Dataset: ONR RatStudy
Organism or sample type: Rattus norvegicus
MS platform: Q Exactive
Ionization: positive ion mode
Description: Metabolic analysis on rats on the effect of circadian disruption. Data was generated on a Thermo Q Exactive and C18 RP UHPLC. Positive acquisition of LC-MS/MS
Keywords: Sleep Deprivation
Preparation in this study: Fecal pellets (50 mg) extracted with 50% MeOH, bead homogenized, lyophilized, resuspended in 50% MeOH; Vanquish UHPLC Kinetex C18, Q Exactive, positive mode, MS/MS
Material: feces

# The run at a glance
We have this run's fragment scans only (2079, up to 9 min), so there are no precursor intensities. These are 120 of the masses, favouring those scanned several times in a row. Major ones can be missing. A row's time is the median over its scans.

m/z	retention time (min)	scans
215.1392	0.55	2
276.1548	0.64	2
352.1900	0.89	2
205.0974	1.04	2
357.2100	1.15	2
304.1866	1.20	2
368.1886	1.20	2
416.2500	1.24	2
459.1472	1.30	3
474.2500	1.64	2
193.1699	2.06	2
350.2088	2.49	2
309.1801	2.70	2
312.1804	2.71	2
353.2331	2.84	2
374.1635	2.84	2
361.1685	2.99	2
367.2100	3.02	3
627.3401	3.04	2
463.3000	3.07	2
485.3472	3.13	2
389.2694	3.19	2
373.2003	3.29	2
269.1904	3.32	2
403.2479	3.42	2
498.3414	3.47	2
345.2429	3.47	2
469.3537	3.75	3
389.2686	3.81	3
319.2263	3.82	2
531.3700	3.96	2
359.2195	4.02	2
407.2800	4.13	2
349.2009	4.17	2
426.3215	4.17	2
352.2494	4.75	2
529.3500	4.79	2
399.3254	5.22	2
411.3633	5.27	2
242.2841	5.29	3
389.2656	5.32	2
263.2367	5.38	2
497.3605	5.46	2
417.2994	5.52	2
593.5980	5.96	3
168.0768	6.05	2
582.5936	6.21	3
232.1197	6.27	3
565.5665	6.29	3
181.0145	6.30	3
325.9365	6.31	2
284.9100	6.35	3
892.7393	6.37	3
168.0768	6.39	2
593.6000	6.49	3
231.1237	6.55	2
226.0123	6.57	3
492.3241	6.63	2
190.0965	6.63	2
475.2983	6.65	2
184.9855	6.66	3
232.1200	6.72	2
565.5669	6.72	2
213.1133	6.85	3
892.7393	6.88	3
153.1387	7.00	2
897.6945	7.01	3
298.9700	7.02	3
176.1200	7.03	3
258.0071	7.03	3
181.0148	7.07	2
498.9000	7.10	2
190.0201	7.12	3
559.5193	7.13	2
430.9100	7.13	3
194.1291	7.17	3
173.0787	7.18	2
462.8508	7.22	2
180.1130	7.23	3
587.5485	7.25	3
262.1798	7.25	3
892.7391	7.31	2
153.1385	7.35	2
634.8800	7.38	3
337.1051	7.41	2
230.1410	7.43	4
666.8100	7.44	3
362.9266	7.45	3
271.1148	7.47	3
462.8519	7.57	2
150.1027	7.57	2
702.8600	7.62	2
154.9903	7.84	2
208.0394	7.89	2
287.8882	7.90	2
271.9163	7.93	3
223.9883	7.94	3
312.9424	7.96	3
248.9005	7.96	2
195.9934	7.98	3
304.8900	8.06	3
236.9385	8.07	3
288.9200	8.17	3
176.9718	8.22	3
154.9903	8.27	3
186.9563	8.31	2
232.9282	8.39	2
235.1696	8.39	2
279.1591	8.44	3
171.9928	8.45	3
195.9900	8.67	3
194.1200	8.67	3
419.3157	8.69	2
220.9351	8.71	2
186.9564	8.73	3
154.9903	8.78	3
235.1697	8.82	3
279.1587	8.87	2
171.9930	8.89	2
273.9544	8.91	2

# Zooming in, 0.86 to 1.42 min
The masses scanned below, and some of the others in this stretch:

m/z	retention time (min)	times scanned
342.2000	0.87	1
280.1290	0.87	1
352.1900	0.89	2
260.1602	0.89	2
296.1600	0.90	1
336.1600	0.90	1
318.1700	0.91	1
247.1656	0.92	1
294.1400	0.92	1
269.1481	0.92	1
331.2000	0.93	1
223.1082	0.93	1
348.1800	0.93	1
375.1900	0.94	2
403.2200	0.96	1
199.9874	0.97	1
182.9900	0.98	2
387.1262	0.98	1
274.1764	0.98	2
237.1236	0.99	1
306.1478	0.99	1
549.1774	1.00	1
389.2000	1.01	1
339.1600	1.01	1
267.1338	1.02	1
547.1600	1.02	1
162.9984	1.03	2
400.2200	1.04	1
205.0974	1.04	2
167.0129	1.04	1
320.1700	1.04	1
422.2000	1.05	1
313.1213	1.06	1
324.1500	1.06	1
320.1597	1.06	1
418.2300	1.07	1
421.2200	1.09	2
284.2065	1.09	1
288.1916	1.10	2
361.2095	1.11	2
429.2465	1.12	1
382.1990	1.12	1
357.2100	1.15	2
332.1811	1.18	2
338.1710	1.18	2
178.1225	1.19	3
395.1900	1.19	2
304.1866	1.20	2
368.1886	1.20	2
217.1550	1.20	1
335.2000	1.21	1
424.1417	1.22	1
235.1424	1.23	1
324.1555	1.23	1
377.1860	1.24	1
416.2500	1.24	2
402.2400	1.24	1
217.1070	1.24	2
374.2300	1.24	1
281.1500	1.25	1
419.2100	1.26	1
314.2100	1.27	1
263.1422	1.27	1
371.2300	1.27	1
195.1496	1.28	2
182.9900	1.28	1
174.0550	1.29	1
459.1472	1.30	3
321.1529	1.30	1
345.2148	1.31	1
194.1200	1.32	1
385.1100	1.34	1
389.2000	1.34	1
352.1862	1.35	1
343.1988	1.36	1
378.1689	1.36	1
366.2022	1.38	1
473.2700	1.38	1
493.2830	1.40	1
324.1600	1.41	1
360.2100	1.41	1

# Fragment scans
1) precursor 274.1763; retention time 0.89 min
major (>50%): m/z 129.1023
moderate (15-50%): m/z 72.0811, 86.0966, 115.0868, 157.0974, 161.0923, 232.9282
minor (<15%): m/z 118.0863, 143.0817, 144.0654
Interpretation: Ion C12H24N3O4+, likely [M+H]+ of C12H23N3O4; structure open.
Candidates for C12H23N3O4 [M+H]+, with the chance of each: 0.06 Gly-Val-Val, CC(C)C(NC(=O)C(NC(=O)CN)C(C)C)C(=O)O | 0.04 Ala-Ala-Ile, CCC(C)C(NC(=O)C(C)NC(=O)C(C)N)C(=O)O | 0.90 not listed
Assigned peaks: 161.0923 C6H13N2O3+ | 157.0974 C7H13N2O2+ | 144.0654 C6H10NO3+ | 143.0817 C6H11N2O2+ | 129.1023 C6H13N2O+ | 118.0863 C5H12NO2+ | 115.0868 C5H11N2O+ | 86.0966 C5H12N+ | 72.0811 C4H10N+

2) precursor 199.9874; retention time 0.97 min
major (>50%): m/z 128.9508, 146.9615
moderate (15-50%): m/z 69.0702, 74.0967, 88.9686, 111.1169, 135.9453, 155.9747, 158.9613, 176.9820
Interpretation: Likely inorganic or metal-containing ion.

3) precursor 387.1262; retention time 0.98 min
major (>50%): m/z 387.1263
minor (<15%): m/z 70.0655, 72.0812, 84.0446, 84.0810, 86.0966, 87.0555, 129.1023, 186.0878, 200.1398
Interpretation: Small ions: 87.0555 C3H7N2O+, 86.0966 C5H12N+, 84.0810 C5H10N+, 84.0446 C4H6NO+, 72.0812 C4H10N+, 70.0655 C4H8N+. Ranked ion formulas (unconfirmed): C13H19N6O8+ 0.16. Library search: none.

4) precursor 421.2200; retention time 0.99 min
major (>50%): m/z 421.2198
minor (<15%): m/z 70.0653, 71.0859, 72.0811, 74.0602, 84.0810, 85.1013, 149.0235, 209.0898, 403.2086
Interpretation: Precursor loses H2O to 403.2086. Small ions: 85.1013 C6H13+, 84.0810 C5H10N+, 74.0602 C3H8NO+, 72.0811 C4H10N+, 71.0859 C5H11+, 70.0653 C4H8N+. Ranked ion formulas (unconfirmed): C18H33N2O9+ 0.16. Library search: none.

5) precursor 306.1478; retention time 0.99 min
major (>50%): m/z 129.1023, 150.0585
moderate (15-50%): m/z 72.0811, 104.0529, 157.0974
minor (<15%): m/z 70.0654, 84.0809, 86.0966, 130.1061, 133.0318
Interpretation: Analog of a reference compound (CSCCC(NC(=O)C(N)C(C)C)C(=O)O); mass difference +57.0215, +C2H3NO. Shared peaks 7, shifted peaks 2. That gives C12H23N3O4S ([M+H]+). The formula is firmer than the structure.
Assigned peaks: 150.0585 C5H12NO2S+ | 133.0318 C5H9O2S+ | 129.1023 C6H13N2O+ | 104.0529 C4H10NS+ | 86.0966 C5H12N+ | 84.0809 C5H10N+ | 72.0811 C4H10N+ | 70.0654 C4H8N+

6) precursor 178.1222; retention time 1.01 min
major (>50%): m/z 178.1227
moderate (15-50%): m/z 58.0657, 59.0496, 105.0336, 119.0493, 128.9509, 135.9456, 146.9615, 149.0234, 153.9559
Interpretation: Ion formula C11H16NO+; adduct and structure open.

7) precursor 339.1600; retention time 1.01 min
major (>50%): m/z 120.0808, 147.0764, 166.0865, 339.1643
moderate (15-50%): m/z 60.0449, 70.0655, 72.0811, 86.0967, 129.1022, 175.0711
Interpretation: Small ions: 147.0764 C5H11N2O3+, 120.0808 C8H10N+, 86.0967 C5H12N+, 72.0811 C4H10N+, 70.0655 C4H8N+, 60.0449 C2H6NO+. Formula: undetermined. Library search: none.

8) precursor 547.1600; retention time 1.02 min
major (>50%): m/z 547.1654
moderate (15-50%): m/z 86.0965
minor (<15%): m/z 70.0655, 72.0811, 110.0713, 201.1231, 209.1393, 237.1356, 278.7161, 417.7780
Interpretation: Small ions: 86.0965 C5H12N+, 72.0811 C4H10N+, 70.0655 C4H8N+. Formula: undetermined. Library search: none.

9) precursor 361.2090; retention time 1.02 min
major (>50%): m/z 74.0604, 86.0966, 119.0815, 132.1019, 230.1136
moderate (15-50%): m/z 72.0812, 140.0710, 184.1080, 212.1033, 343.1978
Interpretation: [M+H]+ of C15H28N4O6; a weak lead is Gln-Thr-Leu, CC(C)CC(NC(=O)C(NC(=O)C(N)CCC(N)=O)C(C)O)C(=O)O or something close to it.
Candidates for C15H28N4O6 [M+H]+, with the chance of each: 0.30 Gln-Thr-Leu, CC(C)CC(NC(=O)C(NC(=O)C(N)CCC(N)=O)C(C)O)C(=O)O | 0.11 Gln-Thr-Ile, CCC(C)C(NC(=O)C(NC(=O)C(N)CCC(N)=O)C(C)O)C(=O)O | 0.59 not listed
Assigned peaks: 343.1978 C15H27N4O5+ | 230.1136 C9H16N3O4+ | 212.1033 C9H14N3O3+ | 184.1080 C8H14N3O2+ | 140.0710 C7H10NO2+ | 132.1019 C6H14NO2+ | 119.0815 C4H11N2O2+ | 86.0966 C5H12N+ | 74.0604 C3H8NO+ | 72.0812 C4H10N+

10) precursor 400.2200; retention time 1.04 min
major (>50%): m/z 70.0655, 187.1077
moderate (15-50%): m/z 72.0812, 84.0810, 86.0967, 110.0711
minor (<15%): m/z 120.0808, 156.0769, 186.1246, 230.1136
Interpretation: Ion C17H30N5O6+, likely [M+H]+ of C17H29N5O6; structure open.
Candidates for C17H29N5O6 [M+H]+, with the chance of each: 0.18 CC(NC(=O)C1CCCN1C(=O)C(NC(=O)C(N)CC(N)=O)C(C)C)C(=O)O (in silico) | 0.82 not listed
Assigned peaks: 230.1136 C9H16N3O4+ | 187.1077 C8H15N2O3+ | 186.1246 C8H16N3O2+ | 156.0769 C6H10N3O2+ | 120.0808 C8H10N+ | 110.0711 C5H8N3+ | 86.0967 C5H12N+ | 84.0810 C5H10N+ | 72.0812 C4H10N+ | 70.0655 C4H8N+

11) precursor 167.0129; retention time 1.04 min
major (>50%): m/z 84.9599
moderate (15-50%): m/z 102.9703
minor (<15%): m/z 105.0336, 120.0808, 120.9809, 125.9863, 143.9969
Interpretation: Reads as calcium adduct ion (CaC5H7N2O2+).

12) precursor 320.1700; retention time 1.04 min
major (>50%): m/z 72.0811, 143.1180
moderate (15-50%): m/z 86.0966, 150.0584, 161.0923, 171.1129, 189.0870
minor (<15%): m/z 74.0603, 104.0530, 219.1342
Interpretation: Small ions: 86.0966 C5H12N+, 74.0603 C3H8NO+, 72.0811 C4H10N+. Formula: undetermined. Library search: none.

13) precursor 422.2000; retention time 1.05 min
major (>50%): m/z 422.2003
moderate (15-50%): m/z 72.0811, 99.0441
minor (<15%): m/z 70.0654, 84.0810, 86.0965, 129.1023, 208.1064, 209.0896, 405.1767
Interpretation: Appears at about the same time as scan 10, and together they fit one molecule, C17H29N5O6, as [M+H]+ there and [M+Na]+ here. So this ion is probably C17H29N5NaO6+.
Assigned peaks: 422.2003 precursor | 405.1767 C17H26N4NaO6+ | 209.0896 C8H14N2NaO3+ | 208.1064 C8H15N3NaO2+ | 129.1023 C6H13N2O+ | 99.0441 C5H7O2+ | 86.0965 C5H12N+ | 84.0810 C5H10N+ | 72.0811 C4H10N+ | 70.0654 C4H8N+

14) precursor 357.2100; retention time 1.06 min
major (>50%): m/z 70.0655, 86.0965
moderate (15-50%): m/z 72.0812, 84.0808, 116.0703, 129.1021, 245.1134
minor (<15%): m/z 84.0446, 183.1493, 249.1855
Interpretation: Best ion formula, uncertain: C16H29N4O5+.
Assigned peaks: 245.1134 C10H17N2O5+ | 183.1493 C10H19N2O+ | 129.1021 C6H13N2O+ | 116.0703 C5H10NO2+ | 86.0965 C5H12N+ | 84.0808 C5H10N+ | 84.0446 C4H6NO+ | 72.0812 C4H10N+ | 70.0655 C4H8N+

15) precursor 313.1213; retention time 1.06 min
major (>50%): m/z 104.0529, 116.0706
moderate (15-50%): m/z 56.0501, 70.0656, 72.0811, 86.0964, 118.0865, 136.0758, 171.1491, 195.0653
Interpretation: [M+H]+ of C14H20N2O4S; a weak lead is Methionyl-tyrosine, CSCCC(N)C(=O)NC(Cc1ccc(O)cc1)C(=O)O or something close to it.
Assigned peaks: 195.0653 C10H11O4+ | 136.0758 C8H10NO+ | 118.0865 C5H12NO2+ | 116.0706 C5H10NO2+ | 104.0529 C4H10NS+ | 86.0964 C5H12N+ | 72.0811 C4H10N+ | 70.0656 C4H8N+ | 56.0501 C3H6N+

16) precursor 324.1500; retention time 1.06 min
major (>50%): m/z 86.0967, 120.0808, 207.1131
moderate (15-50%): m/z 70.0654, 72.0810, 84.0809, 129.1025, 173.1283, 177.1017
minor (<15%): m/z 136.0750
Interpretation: Small ions: 120.0808 C8H10N+, 86.0967 C5H12N+, 84.0809 C5H10N+, 72.0810 C4H10N+, 70.0654 C4H8N+. Formula: undetermined. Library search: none.

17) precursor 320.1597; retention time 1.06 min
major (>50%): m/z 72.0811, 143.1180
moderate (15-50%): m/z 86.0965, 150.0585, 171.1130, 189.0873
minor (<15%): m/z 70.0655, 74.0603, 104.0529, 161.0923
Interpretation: Best ion formula, uncertain: C16H22N3O4+. Another ion of the same compound would help confirm this.
Assigned peaks: 189.0873 C7H13N2O4+ | 171.1130 C8H15N2O2+ | 161.0923 C6H13N2O3+ | 143.1180 C7H15N2O+ | 86.0965 C5H12N+ | 74.0603 C3H8NO+ | 72.0811 C4H10N+ | 70.0655 C4H8N+

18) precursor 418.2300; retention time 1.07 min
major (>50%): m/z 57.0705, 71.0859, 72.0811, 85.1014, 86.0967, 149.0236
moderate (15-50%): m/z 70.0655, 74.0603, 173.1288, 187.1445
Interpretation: Best ion formula, uncertain: C17H32N5O7+. Another ion of the same compound would help confirm this.
Assigned peaks: 187.1445 C9H19N2O2+ | 173.1288 C8H17N2O2+ | 149.0236 C8H5O3+ | 86.0967 C5H12N+ | 85.1014 C6H13+ | 74.0603 C3H8NO+ | 72.0811 C4H10N+ | 71.0859 C5H11+ | 70.0655 C4H8N+ | 57.0705 C4H9+

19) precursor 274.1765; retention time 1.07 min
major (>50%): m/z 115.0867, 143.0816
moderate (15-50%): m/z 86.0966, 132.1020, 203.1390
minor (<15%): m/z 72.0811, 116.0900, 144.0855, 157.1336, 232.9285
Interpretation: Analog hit: Ala-Ala-Ala | CC(N)C(=O)NC(C)C(=O)NC(C)C(=O)O | [M+H]+ | delta +42.0470 | +C3H6. (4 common, 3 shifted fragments) Ion C12H24N3O4+, neutral C12H23N3O4. The link is tentative.
Assigned peaks: 203.1390 C9H19N2O3+ | 157.1336 C8H17N2O+ | 143.0816 C6H11N2O2+ | 132.1020 C6H14NO2+ | 115.0867 C5H11N2O+

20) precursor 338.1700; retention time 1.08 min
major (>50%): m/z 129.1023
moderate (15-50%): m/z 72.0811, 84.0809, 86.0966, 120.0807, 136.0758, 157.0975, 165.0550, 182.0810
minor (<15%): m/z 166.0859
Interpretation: [M+H]+ of C16H23N3O5; a weak lead is Val-Gly-Tyr, CC(C)C(N)C(=O)NCC(=O)NC(Cc1ccc(O)cc1)C(=O)O or something close to it.
Candidates for C16H23N3O5 [M+H]+, with the chance of each: 0.34 Val-Gly-Tyr, CC(C)C(N)C(=O)NCC(=O)NC(Cc1ccc(O)cc1)C(=O)O | 0.08 Gly-Val-Tyr, CC(C)C(NC(=O)CN)C(=O)NC(Cc1ccc(O)cc1)C(=O)O | 0.58 not listed
Assigned peaks: 182.0810 C9H12NO3+ | 166.0859 C9H12NO2+ | 165.0550 C9H9O3+ | 157.0975 C7H13N2O2+ | 136.0758 C8H10NO+ | 129.1023 C6H13N2O+ | 120.0807 C8H10N+ | 86.0966 C5H12N+ | 84.0809 C5H10N+ | 72.0811 C4H10N+

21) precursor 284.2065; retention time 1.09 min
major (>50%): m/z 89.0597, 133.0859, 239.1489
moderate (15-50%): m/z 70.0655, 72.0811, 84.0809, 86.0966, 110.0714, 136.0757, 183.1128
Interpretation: Ion formula C12H30NO6+; adduct and structure open. Class: Organooxygen compounds. A better scan would help confirm this.
Assigned peaks: 239.1489 C10H23O6+ | 133.0859 C6H13O3+ | 89.0597 C4H9O2+

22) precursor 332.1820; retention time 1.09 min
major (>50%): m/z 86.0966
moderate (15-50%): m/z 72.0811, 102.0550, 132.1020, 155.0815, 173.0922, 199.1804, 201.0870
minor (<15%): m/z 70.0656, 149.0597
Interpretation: Ion C14H26N3O6+, likely [M+H]+ of C14H25N3O6; structure open.
Assigned peaks: 201.0870 C8H13N2O4+ | 199.1804 C11H23N2O+ | 173.0922 C7H13N2O3+ | 155.0815 C7H11N2O2+ | 149.0597 C9H9O2+ | 132.1020 C6H14NO2+ | 102.0550 C4H8NO2+ | 86.0966 C5H12N+ | 72.0811 C4H10N+ | 70.0656 C4H8N+

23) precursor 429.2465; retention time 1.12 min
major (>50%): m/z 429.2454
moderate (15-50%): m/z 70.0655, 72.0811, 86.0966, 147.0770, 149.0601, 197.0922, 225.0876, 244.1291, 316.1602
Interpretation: Small ions: 86.0966 C5H12N+, 72.0811 C4H10N+, 70.0655 C4H8N+. Formula: undetermined. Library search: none.

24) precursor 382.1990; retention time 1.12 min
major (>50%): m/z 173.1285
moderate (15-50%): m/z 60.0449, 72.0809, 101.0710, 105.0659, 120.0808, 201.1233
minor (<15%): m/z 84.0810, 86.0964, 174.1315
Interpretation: [M+H]+ of C18H27N3O6; a weak lead is Thr-Val-Tyr, CC(C)C(NC(=O)C(N)C(C)O)C(=O)NC(Cc1ccc(O)cc1)C(=O)O or something close to it.
Candidates for C18H27N3O6 [M+H]+, with the chance of each: 0.20 Thr-Val-Tyr, CC(C)C(NC(=O)C(N)C(C)O)C(=O)NC(Cc1ccc(O)cc1)C(=O)O | 0.05 Val-Thr-Tyr, CC(C)C(N)C(=O)NC(C(=O)NC(Cc1ccc(O)cc1)C(=O)O)C(C)O | 0.05 Ser-Ile-Tyr, CCC(C)C(NC(=O)C(N)CO)C(=O)NC(Cc1ccc(O)cc1)C(=O)O | 0.70 not listed
Assigned peaks: 201.1233 C9H17N2O3+ | 173.1285 C8H17N2O2+ | 120.0808 C8H10N+ | 105.0659 C3H9N2O2+ | 101.0710 C4H9N2O+ | 86.0964 C5H12N+ | 84.0810 C5H10N+ | 72.0809 C4H10N+ | 60.0449 C2H6NO+

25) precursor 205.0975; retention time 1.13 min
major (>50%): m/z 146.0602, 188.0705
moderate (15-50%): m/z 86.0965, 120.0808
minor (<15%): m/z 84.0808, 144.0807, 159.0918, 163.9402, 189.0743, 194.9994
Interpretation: Ion C11H13N2O2+, likely [M+H]+ of C11H12N2O2; structure open.
Assigned peaks: 188.0705 C11H10NO2+ | 159.0918 C10H11N2+ | 146.0602 C9H8NO+ | 144.0807 C10H10N+ | 120.0808 C8H10N+ | 84.0808 C5H10N+

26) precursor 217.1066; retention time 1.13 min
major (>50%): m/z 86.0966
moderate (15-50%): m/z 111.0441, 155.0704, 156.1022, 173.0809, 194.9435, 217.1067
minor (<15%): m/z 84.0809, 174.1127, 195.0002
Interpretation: Small ions: 156.1022 C8H14NO2+, 86.0966 C5H12N+, 84.0809 C5H10N+. Formula: undetermined. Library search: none.

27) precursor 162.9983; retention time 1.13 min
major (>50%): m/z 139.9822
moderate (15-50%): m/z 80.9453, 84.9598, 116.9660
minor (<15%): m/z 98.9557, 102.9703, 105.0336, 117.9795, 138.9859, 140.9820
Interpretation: Likely inorganic or metal-containing ion.

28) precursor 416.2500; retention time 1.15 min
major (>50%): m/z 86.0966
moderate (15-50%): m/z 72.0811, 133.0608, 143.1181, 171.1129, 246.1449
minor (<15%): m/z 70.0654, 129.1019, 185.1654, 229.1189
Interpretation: Ion C18H34N5O6+, likely [M+H]+ of C18H33N5O6; structure open.
Assigned peaks: 246.1449 C10H20N3O4+ | 229.1189 C10H17N2O4+ | 185.1654 C10H21N2O+ | 171.1129 C8H15N2O2+ | 143.1181 C7H15N2O+ | 133.0608 C4H9N2O3+ | 129.1019 C6H13N2O+ | 86.0966 C5H12N+ | 72.0811 C4H10N+ | 70.0654 C4H8N+

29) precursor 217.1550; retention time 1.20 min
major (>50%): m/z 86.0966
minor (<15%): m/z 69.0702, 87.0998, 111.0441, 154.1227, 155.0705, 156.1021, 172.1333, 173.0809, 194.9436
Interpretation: Ion C10H21N2O3+, likely [M+H]+ of C10H20N2O3; structure open. Class: Carboxylic acids and derivatives.
Assigned peaks: 172.1333 C9H18NO2+ | 156.1021 C8H14NO2+ | 154.1227 C9H16NO+ | 111.0441 C6H7O2+ | 86.0966 C5H12N+ | 69.0702 C5H9+

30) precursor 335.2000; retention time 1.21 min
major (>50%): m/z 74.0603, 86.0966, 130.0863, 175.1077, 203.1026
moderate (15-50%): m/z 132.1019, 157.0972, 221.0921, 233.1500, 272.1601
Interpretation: Small ions: 86.0966 C5H12N+, 74.0603 C3H8NO+. Ranked ion formulas (unconfirmed): C15H31N2O4S+ 0.23. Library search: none.

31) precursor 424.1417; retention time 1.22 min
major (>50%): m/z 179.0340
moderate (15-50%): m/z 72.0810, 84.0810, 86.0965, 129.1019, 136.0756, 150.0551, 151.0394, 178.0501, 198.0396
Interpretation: Best ion formula, uncertain: C16H26NO12+.
Assigned peaks: 198.0396 C8H8NO5+ | 179.0340 C9H7O4+ | 178.0501 C9H8NO3+ | 151.0394 C8H7O3+ | 150.0551 C8H8NO2+ | 136.0756 C8H10NO+ | 86.0965 C5H12N+ | 84.0810 C5H10N+ | 72.0810 C4H10N+

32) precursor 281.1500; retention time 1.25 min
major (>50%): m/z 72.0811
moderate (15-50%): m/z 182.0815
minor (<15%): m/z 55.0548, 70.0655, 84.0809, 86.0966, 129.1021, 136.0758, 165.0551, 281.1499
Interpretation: C14H20N2O4, seen as [M+H]+. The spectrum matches Val-Tyr, CC(C)C(N)C(=O)NC(Cc1ccc(O)cc1)C(=O)O (MSI level 2). (Carboxylic acids and derivatives).
Assigned peaks: 281.1499 precursor | 182.0815 C9H12NO3+ from *NC(Cc1ccc(O)cc1)C(=O)O | 165.0551 C9H9O3+ from *C(Cc1ccc(O)cc1)C(=O)O | 136.0758 C8H10NO+ tyrosine immonium | 72.0811 C4H10N+ valine immonium | 55.0548 C4H7+

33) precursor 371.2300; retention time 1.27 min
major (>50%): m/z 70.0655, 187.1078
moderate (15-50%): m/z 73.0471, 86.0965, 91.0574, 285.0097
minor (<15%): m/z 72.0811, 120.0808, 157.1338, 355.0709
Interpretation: Ion C17H31N4O5+, likely [M+H]+ of C17H30N4O5; structure open. Class: Polypeptides.
Assigned peaks: 187.1078 C8H15N2O3+ | 157.1338 C8H17N2O+ | 120.0808 C8H10N+ | 86.0965 C5H12N+ | 72.0811 C4H10N+ | 70.0655 C4H8N+

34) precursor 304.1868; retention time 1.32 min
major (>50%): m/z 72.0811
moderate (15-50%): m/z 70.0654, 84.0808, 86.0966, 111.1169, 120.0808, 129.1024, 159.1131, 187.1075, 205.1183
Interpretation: Ion C13H26N3O5+, likely [M+H]+ of C13H25N3O5; structure open.
Candidates for C13H25N3O5 [M+H]+, with the chance of each: 0.24 Val-Ser-Val, CC(C)C(N)C(=O)NC(CO)C(=O)NC(C(=O)O)C(C)C | 0.76 not listed
Assigned peaks: 205.1183 C8H17N2O4+ | 187.1075 C8H15N2O3+ | 159.1131 C7H15N2O2+ | 129.1024 C6H13N2O+ | 120.0808 C8H10N+ | 111.1169 C8H15+ | 86.0966 C5H12N+ | 84.0808 C5H10N+ | 72.0811 C4H10N+ | 70.0654 C4H8N+

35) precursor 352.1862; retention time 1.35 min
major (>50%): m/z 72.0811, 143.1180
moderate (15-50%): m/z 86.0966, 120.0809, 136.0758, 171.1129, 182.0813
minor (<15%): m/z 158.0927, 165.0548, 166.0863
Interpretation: Ion C17H26N3O5+, likely [M+H]+ of C17H25N3O5; structure open. Class: Polypeptides.
Candidates for C17H25N3O5 [M+H]+, with the chance of each: 0.51 Ala-Val-Tyr, CC(N)C(=O)NC(C(=O)NC(Cc1ccc(O)cc1)C(=O)O)C(C)C | 0.10 Val-Ala-Tyr, CC(NC(=O)C(N)C(C)C)C(=O)NC(Cc1ccc(O)cc1)C(=O)O | 0.08 Gly-Leu-Tyr, CC(C)CC(NC(=O)CN)C(=O)NC(Cc1ccc(O)cc1)C(=O)O | 0.31 not listed
Assigned peaks: 182.0813 C9H12NO3+ | 171.1129 C8H15N2O2+ | 166.0863 C9H12NO2+ | 165.0548 C9H9O3+ | 158.0927 C6H12N3O2+ | 143.1180 C7H15N2O+ | 136.0758 C8H10NO+ | 120.0809 C8H10N+ | 86.0966 C5H12N+ | 72.0811 C4H10N+

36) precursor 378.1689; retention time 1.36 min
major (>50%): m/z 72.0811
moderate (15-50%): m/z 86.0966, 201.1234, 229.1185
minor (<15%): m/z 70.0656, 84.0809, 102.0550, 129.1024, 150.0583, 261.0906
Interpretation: Ion C15H28N3O6S+, likely [M+H]+ of C15H27N3O6S; structure open. Class: Polypeptides.
Candidates for C15H27N3O6S [M+H]+, with the chance of each: 0.50 Val-Glu-Met, CSCCC(NC(=O)C(CCC(=O)O)NC(=O)C(N)C(C)C)C(=O)O | 0.50 not listed
Assigned peaks: 261.0906 C10H17N2O4S+ | 229.1185 C10H17N2O4+ | 201.1234 C9H17N2O3+ | 150.0583 C5H12NO2S+ | 129.1024 C6H13N2O+ | 102.0550 C4H8NO2+ | 86.0966 C5H12N+ | 84.0809 C5H10N+ | 72.0811 C4H10N+ | 70.0656 C4H8N+

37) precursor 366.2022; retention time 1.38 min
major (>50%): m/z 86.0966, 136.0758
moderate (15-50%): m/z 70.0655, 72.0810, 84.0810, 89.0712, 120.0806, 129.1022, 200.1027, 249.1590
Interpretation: [M+H]+ of C18H27N3O5; a weak lead is Tyr-Ile-Ala, CCC(C)C(NC(=O)C(N)Cc1ccc(O)cc1)C(=O)NC(C)C(=O)O or something close to it.
Assigned peaks: 249.1590 C14H21N2O2+ | 200.1027 C8H14N3O3+ | 136.0758 C8H10NO+ | 129.1022 C6H13N2O+ | 120.0806 C8H10N+ | 89.0712 C3H9N2O+ | 86.0966 C5H12N+ | 84.0810 C5H10N+ | 72.0810 C4H10N+ | 70.0655 C4H8N+

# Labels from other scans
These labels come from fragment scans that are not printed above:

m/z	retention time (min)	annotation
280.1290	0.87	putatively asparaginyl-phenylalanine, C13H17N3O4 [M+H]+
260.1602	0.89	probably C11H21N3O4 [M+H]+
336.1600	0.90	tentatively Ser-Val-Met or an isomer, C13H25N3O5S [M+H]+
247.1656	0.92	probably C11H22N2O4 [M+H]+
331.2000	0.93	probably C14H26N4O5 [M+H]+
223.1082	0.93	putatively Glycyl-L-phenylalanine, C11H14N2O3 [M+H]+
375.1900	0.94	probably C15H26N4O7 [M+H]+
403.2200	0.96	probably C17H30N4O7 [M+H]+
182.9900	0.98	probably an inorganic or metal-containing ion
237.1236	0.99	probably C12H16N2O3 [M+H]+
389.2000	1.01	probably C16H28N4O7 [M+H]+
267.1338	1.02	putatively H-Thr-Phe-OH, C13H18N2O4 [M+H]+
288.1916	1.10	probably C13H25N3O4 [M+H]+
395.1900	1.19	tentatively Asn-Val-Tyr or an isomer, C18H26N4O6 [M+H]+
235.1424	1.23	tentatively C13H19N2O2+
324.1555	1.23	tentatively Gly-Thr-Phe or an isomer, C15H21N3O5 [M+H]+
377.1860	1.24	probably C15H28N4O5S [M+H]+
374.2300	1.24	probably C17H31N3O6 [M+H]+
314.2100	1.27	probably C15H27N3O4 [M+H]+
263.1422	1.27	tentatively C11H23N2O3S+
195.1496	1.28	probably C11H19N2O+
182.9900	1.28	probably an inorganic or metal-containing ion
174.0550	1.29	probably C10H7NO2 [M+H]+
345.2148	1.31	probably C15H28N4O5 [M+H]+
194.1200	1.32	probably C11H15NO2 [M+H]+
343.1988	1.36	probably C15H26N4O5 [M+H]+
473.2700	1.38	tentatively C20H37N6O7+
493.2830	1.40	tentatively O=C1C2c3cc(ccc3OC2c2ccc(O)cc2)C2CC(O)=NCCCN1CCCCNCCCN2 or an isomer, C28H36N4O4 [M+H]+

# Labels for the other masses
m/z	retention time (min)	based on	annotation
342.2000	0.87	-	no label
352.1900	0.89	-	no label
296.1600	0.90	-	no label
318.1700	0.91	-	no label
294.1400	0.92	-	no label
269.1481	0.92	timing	probably [M+Na]+ of the molecule that gives 247.1656 (C11H22N2O4)
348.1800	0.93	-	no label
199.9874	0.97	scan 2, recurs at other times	probably an inorganic or metal-containing ion (perhaps background, or a peak's tail)
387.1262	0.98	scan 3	no label
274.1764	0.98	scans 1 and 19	probably C12H23N3O4 [M+H]+
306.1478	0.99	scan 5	probably C12H23N3O4S [M+H]+
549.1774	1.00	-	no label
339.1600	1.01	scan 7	no label
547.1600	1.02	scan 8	no label
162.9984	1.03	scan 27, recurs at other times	probably an inorganic or metal-containing ion (perhaps background, or a peak's tail)
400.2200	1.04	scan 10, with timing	probably [M+H]+ of the molecule that gives 422.2000 (C17H29N5O6)
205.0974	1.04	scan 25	probably C11H12N2O2 [M+H]+
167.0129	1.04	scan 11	probably a calcium adduct ion
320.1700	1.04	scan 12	no label
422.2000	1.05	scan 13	probably C17H29N5O6 [M+Na]+
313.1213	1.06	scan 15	tentatively Methionyl-tyrosine or an isomer, C14H20N2O4S [M+H]+
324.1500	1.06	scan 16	no label
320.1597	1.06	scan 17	tentatively C16H22N3O4+
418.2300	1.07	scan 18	tentatively C17H32N5O7+
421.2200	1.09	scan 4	no label
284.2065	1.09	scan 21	probably C12H30NO6+
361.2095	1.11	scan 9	tentatively Gln-Thr-Leu or an isomer, C15H28N4O6 [M+H]+
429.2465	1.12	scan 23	no label
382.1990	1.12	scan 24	tentatively Thr-Val-Tyr or an isomer, C18H27N3O6 [M+H]+
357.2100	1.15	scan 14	tentatively C16H29N4O5+
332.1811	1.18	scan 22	probably C14H25N3O6 [M+H]+
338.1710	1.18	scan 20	tentatively Val-Gly-Tyr or an isomer, C16H23N3O5 [M+H]+
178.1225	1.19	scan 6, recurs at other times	probably C11H16NO+ (perhaps background, or a peak's tail)
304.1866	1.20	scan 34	probably C13H25N3O5 [M+H]+
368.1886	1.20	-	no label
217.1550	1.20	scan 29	probably C10H20N2O3 [M+H]+
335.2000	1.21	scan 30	no label
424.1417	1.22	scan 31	tentatively C16H26NO12+
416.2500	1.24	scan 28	probably C18H33N5O6 [M+H]+
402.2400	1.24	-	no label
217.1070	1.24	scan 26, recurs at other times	no label (perhaps background, or a peak's tail)
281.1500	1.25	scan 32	putatively Val-Tyr, C14H20N2O4 [M+H]+
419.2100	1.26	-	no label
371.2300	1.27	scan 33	probably C17H30N4O5 [M+H]+
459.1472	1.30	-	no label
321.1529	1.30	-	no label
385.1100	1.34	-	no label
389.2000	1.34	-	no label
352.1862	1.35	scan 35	probably C17H25N3O5 [M+H]+
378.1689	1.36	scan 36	probably C15H27N3O6S [M+H]+
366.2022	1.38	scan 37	tentatively Tyr-Ile-Ala or an isomer, C18H27N3O5 [M+H]+
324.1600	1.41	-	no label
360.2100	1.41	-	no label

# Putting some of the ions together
- At 0.92 min, 2 masses probably come from one molecule, C11H22N2O4: 247.1656 [M+H]+ and 269.1481 [M+Na]+.
- At 1.05 min, 2 masses probably come from one molecule, C17H29N5O6: 422.2000 [M+Na]+ and 400.2200 [M+H]+.